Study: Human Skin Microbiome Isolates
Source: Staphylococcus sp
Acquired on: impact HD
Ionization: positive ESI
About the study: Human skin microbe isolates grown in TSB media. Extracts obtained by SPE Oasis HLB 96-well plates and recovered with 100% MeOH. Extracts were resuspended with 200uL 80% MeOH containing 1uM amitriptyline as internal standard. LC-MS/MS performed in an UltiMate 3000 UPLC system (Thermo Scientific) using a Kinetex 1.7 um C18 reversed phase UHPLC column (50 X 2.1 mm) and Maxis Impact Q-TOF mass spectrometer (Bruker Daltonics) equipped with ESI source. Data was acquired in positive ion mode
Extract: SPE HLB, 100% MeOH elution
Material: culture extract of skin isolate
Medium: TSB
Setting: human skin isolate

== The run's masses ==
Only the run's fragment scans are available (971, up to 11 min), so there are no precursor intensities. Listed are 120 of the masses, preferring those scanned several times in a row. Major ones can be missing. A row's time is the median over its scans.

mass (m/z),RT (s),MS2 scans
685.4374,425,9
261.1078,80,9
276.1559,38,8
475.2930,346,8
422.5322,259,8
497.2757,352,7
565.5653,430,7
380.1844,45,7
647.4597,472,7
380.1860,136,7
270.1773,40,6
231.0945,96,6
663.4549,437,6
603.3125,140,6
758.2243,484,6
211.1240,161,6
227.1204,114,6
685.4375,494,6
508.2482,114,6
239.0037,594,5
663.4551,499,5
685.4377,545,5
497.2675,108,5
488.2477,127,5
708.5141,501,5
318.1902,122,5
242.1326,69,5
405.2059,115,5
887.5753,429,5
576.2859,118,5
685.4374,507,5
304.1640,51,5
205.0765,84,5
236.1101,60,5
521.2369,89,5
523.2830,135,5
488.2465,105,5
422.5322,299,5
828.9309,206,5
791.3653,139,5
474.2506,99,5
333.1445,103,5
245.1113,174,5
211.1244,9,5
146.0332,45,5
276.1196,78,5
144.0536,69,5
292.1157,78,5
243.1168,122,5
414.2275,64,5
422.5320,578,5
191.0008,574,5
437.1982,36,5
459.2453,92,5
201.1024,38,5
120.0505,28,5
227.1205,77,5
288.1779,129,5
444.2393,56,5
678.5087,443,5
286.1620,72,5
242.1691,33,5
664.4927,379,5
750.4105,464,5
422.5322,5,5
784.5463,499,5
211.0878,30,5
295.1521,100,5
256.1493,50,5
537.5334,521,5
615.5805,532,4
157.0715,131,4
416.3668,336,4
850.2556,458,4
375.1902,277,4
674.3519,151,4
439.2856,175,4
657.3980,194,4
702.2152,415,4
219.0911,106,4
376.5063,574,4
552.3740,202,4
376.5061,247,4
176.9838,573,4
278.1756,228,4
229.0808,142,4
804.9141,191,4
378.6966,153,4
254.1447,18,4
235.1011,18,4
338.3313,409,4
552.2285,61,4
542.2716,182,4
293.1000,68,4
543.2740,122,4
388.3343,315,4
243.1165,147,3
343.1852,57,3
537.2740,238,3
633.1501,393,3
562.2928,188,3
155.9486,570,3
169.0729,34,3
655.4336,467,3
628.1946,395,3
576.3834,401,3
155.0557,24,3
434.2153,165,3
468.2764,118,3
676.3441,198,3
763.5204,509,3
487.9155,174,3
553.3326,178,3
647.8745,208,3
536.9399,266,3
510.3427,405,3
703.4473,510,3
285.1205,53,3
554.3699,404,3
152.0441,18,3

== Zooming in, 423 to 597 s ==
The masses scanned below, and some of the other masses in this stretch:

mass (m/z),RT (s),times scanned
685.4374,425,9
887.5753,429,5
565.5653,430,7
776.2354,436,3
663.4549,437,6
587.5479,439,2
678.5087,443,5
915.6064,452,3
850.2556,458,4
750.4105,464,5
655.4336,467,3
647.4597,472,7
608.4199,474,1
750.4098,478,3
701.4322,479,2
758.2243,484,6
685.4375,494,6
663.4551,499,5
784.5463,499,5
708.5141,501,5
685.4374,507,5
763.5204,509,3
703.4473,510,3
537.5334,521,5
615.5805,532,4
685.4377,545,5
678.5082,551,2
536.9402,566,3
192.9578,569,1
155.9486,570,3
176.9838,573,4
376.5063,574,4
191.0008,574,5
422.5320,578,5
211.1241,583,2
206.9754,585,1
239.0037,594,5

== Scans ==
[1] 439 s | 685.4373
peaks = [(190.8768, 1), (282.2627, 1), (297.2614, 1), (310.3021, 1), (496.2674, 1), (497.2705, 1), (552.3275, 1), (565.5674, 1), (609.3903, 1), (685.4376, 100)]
Best ion formula, uncertain: C42H63NaO4P+. This ion alone may not settle the call.

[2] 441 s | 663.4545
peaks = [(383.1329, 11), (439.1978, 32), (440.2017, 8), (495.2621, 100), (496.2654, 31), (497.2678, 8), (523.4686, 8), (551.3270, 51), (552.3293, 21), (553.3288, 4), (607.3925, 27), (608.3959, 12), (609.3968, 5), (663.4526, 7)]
The ion is C42H64O4P+. This scan alone may not settle the call.

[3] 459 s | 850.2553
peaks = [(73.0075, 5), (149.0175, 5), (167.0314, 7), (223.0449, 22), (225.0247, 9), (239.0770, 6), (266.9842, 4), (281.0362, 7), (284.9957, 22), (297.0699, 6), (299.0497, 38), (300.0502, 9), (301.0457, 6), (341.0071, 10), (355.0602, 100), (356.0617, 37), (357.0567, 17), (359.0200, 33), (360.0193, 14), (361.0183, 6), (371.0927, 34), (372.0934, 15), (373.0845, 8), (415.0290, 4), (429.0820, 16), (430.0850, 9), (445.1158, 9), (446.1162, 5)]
Best ion formula, uncertain: C42H44NO18+. This ion alone may not settle the call.
Peaks: 223.0449 C7H11O8+; 225.0247 C6H9O9+; 239.0770 C8H15O8+; 284.9957 C6H7NO12+•; 360.0193 C12H10NO12+; 361.0183 C16H9O10+; 371.0927 C23H15O5+; 415.0290 C19H11O11+; 429.0820 C21H17O10+

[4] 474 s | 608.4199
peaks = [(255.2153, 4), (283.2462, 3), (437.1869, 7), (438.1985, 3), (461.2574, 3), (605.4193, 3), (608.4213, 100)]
Best ion formula, uncertain: C31H64NO6P2+. This scan alone may not settle the call.

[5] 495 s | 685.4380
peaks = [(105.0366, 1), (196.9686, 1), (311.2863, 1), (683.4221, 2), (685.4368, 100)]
The ion is C42H63NaO4P+. This ion alone may not settle the call.

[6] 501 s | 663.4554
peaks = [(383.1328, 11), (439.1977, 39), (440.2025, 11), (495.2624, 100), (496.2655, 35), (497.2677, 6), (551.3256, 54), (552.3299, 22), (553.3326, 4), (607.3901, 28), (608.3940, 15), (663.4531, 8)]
The ion is C42H64O4P+. This scan alone may not settle the call.

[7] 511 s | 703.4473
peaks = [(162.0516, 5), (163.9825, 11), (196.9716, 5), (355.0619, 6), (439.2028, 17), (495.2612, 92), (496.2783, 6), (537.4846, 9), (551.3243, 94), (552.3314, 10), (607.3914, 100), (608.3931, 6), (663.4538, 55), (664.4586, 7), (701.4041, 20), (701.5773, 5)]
Best ion formula, uncertain: C42H65NaO5P+.
Peaks: 439.2028 C26H32O4P+; 551.3243 C32H49NaO4P+ loss of C10H16O; 607.3914 C38H56O4P+ loss of C4H9NaO; 663.4538 C42H64O4P+ loss of HNaO

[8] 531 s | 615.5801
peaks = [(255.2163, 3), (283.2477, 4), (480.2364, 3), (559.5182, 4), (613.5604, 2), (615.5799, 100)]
Best ion formula, uncertain: C38H76N2NaO2+. This scan alone may not settle the call.

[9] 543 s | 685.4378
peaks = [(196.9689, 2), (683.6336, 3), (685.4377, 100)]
Best ion formula, uncertain: C42H63NaO4P+. This ion alone may not settle the call.

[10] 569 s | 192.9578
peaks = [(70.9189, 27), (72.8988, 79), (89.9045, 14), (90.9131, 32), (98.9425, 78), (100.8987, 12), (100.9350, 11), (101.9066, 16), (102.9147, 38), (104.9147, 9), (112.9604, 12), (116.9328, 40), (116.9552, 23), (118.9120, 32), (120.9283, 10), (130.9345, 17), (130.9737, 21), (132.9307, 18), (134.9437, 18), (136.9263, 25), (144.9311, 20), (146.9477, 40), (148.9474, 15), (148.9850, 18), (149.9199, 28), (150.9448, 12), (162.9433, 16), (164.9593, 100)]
Reads as inorganic or metal-containing ion.

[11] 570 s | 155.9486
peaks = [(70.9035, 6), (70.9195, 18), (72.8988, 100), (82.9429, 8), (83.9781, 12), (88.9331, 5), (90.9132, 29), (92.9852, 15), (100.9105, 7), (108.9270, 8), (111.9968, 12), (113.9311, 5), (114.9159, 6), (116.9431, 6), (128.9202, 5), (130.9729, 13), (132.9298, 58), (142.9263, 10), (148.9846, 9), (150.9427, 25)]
Reads as inorganic or metal-containing ion.

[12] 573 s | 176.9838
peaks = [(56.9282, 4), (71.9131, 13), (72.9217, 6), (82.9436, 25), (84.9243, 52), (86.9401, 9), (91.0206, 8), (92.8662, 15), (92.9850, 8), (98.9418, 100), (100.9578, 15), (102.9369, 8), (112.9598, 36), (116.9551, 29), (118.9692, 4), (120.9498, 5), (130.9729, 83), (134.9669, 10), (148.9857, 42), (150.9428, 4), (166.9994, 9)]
Reads as inorganic or metal-containing ion.

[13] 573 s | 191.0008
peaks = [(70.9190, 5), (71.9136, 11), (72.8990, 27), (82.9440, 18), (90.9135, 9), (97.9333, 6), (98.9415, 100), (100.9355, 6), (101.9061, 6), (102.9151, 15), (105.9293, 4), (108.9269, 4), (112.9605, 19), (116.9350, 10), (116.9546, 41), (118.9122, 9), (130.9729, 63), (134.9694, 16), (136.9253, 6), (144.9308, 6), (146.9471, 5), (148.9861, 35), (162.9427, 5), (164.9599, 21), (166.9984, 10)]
Reads as inorganic or metal-containing ion.

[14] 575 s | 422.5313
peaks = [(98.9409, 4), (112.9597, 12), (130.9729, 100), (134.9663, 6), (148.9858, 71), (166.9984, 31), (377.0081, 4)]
Reads as inorganic or metal-containing ion.

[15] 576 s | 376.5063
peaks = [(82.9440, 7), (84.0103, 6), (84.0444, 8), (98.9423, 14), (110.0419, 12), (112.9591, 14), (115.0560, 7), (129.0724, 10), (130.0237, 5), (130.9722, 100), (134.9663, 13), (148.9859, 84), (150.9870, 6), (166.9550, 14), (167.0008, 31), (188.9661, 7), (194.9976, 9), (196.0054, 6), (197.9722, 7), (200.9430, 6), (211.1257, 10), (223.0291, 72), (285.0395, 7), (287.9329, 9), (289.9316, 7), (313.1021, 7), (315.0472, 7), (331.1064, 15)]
Reads as inorganic or metal-containing ion. This scan alone may not settle the call.

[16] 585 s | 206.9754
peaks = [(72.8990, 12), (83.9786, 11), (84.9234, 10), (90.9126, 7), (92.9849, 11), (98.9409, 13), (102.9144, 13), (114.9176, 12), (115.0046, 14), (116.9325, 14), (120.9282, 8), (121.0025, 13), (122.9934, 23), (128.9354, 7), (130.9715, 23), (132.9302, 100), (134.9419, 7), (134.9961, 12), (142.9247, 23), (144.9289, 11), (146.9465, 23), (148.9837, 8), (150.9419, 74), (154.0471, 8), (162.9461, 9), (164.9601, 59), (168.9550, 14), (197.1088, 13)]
Reads as inorganic or metal-containing ion.

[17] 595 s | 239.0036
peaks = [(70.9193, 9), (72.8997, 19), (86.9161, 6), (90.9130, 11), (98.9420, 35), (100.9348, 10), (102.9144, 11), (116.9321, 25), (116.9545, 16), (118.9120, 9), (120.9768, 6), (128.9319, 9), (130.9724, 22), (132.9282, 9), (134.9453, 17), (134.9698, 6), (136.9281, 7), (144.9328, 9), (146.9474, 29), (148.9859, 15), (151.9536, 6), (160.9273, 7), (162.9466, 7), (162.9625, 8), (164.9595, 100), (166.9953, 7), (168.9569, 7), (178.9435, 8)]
Reads as inorganic or metal-containing ion.

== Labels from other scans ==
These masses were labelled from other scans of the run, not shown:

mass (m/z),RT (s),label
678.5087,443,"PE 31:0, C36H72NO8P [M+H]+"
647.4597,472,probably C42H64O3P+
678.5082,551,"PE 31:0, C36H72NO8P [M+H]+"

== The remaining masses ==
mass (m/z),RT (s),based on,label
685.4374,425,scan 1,tentatively C42H63NaO4P+
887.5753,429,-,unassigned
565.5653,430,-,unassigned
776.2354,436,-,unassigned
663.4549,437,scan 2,probably C42H64O4P+
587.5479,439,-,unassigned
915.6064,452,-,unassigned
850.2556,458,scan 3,tentatively C42H44NO18+
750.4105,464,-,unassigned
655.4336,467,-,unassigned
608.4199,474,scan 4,tentatively C31H64NO6P2+
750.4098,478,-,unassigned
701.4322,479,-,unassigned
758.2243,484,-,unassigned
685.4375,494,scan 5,probably C42H63NaO4P+
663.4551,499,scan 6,probably C42H64O4P+
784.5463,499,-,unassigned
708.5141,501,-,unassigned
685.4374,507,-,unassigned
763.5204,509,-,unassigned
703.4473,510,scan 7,tentatively C42H65NaO5P+
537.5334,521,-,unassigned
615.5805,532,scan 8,tentatively C38H76N2NaO2+
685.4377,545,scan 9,tentatively C42H63NaO4P+
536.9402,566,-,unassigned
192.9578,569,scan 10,probably an inorganic or metal-containing ion
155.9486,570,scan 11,probably an inorganic or metal-containing ion
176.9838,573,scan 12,probably an inorganic or metal-containing ion
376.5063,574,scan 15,probably an inorganic or metal-containing ion
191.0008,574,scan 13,probably an inorganic or metal-containing ion
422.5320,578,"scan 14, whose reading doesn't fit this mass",unassigned
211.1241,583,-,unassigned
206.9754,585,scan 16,probably an inorganic or metal-containing ion
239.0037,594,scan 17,probably an inorganic or metal-containing ion